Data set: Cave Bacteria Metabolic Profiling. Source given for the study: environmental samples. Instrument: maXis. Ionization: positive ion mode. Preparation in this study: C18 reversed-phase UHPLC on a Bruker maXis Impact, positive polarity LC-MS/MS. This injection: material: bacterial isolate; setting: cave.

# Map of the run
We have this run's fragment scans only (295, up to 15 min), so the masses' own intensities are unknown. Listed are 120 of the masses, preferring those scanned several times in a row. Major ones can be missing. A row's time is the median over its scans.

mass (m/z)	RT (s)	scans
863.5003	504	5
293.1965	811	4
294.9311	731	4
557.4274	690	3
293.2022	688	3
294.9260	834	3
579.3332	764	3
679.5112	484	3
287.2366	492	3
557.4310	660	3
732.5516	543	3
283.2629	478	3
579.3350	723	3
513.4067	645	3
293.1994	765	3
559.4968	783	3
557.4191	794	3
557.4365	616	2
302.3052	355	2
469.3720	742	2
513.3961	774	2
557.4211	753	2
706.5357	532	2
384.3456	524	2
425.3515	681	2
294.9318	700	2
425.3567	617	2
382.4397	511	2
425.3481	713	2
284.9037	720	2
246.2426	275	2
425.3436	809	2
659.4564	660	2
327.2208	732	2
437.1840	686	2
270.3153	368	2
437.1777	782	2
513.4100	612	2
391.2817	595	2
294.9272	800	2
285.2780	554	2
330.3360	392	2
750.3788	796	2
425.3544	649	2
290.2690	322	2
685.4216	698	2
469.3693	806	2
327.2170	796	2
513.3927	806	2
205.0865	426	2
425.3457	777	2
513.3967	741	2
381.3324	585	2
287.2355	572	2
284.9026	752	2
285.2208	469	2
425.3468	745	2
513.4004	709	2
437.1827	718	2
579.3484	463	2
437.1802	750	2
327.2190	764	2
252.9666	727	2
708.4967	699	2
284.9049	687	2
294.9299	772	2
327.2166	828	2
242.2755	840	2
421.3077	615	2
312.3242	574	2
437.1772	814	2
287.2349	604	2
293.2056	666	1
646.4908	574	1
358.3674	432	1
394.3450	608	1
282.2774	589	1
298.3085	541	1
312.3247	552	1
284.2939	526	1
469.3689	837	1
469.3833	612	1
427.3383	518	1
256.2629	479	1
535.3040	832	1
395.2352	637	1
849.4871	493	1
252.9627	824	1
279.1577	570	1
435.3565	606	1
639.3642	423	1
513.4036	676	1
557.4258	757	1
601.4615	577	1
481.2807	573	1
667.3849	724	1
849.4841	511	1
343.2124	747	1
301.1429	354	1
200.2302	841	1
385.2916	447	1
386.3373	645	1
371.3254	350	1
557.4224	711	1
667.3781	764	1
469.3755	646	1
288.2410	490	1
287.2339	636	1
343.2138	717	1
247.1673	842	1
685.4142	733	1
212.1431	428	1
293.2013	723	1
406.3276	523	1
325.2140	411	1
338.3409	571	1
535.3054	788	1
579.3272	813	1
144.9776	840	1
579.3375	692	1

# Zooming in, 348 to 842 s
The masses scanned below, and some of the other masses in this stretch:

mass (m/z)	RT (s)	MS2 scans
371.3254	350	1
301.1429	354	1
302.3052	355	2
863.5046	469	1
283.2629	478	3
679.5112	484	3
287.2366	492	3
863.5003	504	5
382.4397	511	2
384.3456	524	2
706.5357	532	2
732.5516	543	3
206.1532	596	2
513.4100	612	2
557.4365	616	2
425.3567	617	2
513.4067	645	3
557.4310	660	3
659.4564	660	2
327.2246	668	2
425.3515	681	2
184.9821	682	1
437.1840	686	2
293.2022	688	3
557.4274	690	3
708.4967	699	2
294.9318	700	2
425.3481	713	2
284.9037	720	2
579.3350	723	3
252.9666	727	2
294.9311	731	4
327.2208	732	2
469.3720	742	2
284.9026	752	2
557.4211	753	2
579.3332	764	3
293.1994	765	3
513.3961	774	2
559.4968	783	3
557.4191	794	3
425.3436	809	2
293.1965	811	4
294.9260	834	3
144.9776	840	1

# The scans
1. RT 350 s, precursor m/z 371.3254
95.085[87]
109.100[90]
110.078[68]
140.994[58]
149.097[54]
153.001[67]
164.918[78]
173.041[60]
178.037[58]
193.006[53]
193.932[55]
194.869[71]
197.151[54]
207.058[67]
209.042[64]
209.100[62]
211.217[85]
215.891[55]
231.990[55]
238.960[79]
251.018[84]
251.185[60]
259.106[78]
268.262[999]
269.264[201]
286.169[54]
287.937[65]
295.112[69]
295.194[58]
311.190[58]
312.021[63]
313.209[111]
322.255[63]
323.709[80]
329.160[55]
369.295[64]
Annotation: The ion is C21H43N2O3+. (p = 0.93).
Peak formulas, by exact mass: 95.085 C7H11+; 109.100 C8H13+; 149.097 C10H13O+; 211.217 C13H27N2+; 268.262 C17H34NO+

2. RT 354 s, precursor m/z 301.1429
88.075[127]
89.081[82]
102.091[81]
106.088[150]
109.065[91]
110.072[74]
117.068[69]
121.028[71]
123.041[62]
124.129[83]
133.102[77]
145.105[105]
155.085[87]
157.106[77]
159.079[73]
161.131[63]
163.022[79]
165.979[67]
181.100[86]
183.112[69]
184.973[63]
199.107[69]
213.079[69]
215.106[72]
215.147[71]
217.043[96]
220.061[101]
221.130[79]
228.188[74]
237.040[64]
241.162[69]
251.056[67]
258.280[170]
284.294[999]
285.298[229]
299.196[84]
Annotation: Low-mass fragments fit 106.088 C4H12NO2+, 88.075 C4H10NO+.

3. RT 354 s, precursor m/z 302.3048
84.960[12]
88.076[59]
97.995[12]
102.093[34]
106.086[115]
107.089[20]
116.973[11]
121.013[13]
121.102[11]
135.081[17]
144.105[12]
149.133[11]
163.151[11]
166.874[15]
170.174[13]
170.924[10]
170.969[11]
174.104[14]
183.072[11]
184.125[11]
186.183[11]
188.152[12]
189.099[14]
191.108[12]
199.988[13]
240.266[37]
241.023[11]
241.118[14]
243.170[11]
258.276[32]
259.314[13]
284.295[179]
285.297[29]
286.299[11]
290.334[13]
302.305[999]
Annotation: The ion is C18H40NO2+. (p = 0.97).
Peak formulas, by exact mass: 88.076 C4H10NO+; 102.093 C5H12NO+; 106.086 C4H12NO2+; 121.102 C9H13+; 149.133 C11H17+; 240.266 C16H34N+ (loss of C2H6O2); 258.276 C16H36NO+ (loss of C2H4O); 284.295 C18H38NO+ (loss of H2O); 302.305 C18H40NO2+ (precursor)

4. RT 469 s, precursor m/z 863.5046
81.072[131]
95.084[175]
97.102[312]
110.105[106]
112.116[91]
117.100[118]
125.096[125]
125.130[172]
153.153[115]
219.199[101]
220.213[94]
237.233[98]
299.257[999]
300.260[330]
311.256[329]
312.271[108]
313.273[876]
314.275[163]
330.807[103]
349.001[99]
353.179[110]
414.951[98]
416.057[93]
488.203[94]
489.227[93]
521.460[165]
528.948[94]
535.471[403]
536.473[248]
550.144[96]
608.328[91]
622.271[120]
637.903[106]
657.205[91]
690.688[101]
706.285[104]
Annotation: Low-mass fragments fit 97.102 C7H13+, 81.072 C6H9+.

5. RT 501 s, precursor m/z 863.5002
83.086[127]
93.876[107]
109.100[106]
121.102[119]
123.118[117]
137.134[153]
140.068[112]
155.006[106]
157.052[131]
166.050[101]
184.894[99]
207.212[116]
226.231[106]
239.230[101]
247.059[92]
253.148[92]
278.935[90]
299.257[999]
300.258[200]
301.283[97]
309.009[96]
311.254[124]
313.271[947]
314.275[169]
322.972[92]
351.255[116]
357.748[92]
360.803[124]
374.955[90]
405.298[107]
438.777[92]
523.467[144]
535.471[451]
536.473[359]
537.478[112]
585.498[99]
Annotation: Low-mass fragments fit 137.134 C10H17+, 123.118 C9H15+, 121.102 C9H13+, 83.086 C6H11+.

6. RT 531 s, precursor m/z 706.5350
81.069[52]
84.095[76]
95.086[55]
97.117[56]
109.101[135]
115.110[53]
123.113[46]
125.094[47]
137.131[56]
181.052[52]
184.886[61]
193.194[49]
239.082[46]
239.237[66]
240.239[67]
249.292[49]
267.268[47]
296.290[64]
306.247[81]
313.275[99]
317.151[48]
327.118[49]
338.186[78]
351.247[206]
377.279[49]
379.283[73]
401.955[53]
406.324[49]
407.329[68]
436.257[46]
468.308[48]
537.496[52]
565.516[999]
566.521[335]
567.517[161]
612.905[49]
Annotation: Lipid: PE 33:0 (C38H76NO8P, [M+H]+). Sum composition; the individual chains are not resolved.
Peak formulas, by exact mass: 81.069 C6H9+; 95.086 C7H11+; 109.101 C8H13+; 115.110 C7H15O+; 137.131 C10H17+; 193.194 C14H25+; 239.082 C12H16O3P+; 239.237 C16H31O+; 267.268 C18H35O+; 313.275 C19H37O3+; 338.186 C18H29NO3P+; 377.279 C20H42O4P+; 379.283 C23H39O4+; 407.329 C22H48O4P+; 468.308 C22H47NO7P+; 565.516 C36H69O4+

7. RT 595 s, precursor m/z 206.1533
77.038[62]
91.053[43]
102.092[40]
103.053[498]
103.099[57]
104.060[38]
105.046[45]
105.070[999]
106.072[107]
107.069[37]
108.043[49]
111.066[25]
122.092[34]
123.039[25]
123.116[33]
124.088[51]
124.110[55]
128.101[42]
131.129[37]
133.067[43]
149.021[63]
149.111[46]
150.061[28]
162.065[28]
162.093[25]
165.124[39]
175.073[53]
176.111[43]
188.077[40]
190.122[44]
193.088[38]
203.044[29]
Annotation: The ion is C13H20NO+. (p = 1.00).
Peak formulas, by exact mass: 77.038 C6H5+; 91.053 C7H7+; 102.092 C5H12NO+; 103.053 C8H7+; 105.070 C8H9+; 108.043 C6H6NO+ (loss of C7H14); 124.110 C8H14N+ (loss of C5H6O); 133.067 C9H9O+ (loss of C4H11N); 190.122 C12H16NO+ (loss of CH4)

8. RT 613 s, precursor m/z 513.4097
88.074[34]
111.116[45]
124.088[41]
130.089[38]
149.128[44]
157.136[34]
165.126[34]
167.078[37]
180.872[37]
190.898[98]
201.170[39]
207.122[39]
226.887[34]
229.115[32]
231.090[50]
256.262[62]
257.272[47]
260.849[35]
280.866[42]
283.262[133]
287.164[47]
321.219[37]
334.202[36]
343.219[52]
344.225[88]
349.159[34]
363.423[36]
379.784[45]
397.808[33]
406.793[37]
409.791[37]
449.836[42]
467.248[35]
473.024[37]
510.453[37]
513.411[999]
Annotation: Low-mass fragments fit 111.116 C8H15+, 88.074 C4H10NO+.

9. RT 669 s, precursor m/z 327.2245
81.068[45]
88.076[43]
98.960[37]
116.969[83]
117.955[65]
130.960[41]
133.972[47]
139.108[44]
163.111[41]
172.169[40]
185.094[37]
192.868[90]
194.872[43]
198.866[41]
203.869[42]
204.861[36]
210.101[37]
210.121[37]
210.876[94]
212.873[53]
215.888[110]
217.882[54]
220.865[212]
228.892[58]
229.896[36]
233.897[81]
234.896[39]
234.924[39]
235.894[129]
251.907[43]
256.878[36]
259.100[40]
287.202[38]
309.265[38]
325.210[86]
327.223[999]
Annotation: Low-mass fragments fit 88.076 C4H10NO+.

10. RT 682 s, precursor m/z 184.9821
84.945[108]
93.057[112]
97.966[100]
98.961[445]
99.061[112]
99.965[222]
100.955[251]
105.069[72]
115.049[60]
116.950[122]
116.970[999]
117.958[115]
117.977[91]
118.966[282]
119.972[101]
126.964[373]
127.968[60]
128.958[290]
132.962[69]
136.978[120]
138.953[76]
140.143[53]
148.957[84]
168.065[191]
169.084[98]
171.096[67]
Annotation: Losses from the precursor: CH4S to 136.978.

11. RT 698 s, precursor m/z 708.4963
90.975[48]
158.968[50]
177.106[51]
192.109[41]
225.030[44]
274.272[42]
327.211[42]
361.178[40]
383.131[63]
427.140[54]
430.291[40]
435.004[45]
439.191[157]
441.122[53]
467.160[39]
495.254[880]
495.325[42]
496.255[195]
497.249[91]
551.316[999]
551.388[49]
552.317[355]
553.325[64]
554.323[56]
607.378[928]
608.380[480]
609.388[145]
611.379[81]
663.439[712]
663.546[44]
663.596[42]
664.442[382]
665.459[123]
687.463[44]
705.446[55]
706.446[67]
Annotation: Losses from the precursor: C2H7N to 663.439. Ranked ion formulas (unconfirmed): C40H71NO7P+, score 0.15.

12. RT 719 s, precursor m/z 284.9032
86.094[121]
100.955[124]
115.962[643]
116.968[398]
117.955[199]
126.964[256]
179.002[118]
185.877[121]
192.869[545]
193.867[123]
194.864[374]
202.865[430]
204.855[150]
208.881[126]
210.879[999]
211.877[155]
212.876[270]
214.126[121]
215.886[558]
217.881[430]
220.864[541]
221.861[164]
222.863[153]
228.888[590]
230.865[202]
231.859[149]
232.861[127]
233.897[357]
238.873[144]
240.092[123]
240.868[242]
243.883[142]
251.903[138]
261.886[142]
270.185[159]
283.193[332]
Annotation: Likely inorganic or metal-containing ion. (p = 0.80)

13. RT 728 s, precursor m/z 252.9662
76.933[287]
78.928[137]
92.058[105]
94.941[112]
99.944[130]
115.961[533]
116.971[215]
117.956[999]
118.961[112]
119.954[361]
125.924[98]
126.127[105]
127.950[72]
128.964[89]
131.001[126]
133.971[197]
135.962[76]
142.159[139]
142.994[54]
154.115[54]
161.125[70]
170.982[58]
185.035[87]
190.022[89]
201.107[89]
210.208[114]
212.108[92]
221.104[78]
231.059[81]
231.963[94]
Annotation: Losses from the precursor: C6H8O6 to 76.933.

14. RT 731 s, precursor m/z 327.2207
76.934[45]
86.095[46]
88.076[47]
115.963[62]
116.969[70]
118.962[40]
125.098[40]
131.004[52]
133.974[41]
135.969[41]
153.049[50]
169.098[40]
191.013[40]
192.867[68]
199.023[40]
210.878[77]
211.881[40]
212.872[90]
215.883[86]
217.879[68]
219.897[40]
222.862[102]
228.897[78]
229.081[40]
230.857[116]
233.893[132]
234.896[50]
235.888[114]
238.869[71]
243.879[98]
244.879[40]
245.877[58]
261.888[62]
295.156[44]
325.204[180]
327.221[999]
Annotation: Low-mass fragments fit 88.076 C4H10NO+, 86.095 C5H12N+. Possible markers: 86.095 (leucine or isoleucine immonium).

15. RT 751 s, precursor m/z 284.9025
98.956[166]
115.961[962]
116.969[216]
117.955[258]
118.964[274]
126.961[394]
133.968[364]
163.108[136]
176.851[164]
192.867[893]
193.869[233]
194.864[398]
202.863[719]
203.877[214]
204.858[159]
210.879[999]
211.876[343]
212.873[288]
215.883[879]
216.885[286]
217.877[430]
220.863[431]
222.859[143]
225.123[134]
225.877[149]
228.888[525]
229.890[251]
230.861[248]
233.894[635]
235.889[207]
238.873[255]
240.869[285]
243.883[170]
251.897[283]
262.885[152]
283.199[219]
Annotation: Likely inorganic or metal-containing ion. (p = 0.80)

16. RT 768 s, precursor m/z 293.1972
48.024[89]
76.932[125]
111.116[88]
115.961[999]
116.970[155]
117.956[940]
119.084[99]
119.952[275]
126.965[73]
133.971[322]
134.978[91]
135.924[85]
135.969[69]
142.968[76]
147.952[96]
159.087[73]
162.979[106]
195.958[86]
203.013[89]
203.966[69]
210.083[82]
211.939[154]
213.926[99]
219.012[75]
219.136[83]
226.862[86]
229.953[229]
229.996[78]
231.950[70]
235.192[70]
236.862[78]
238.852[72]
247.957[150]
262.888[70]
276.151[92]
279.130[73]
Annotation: Low-mass fragments fit 111.116 C8H15+.

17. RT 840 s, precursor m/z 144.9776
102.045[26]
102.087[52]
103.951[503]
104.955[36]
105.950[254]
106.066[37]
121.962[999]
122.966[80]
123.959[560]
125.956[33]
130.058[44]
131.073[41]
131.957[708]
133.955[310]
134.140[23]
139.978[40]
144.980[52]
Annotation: Likely inorganic or metal-containing ion. (p = 0.80)

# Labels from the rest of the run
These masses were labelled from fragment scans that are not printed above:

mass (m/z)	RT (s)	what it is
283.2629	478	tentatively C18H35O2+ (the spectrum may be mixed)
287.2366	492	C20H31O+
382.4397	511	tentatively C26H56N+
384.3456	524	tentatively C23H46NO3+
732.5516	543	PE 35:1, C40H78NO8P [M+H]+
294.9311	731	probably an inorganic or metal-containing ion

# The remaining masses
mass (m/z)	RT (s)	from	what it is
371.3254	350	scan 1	C21H43N2O3+
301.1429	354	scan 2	unknown
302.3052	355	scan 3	C18H40NO2+
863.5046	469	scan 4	unknown
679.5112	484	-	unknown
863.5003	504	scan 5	unknown
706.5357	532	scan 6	PE 33:0, C38H76NO8P [M+H]+
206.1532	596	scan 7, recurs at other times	C13H20NO+ (perhaps background, or a peak's tail)
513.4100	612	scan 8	unknown
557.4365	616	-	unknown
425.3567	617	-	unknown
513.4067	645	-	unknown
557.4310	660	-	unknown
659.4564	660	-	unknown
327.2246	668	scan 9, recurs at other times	unknown (perhaps background, or a peak's tail)
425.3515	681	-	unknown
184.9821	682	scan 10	unknown
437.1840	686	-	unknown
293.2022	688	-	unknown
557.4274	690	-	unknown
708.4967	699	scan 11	unknown
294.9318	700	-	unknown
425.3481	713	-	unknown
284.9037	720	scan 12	probably an inorganic or metal-containing ion
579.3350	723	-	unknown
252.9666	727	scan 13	unknown
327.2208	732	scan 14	unknown
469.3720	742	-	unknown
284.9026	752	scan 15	probably an inorganic or metal-containing ion
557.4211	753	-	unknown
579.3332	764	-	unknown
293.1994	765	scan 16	unknown
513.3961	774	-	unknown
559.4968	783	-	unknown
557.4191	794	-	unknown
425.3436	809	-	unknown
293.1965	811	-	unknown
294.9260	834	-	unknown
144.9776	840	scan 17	probably an inorganic or metal-containing ion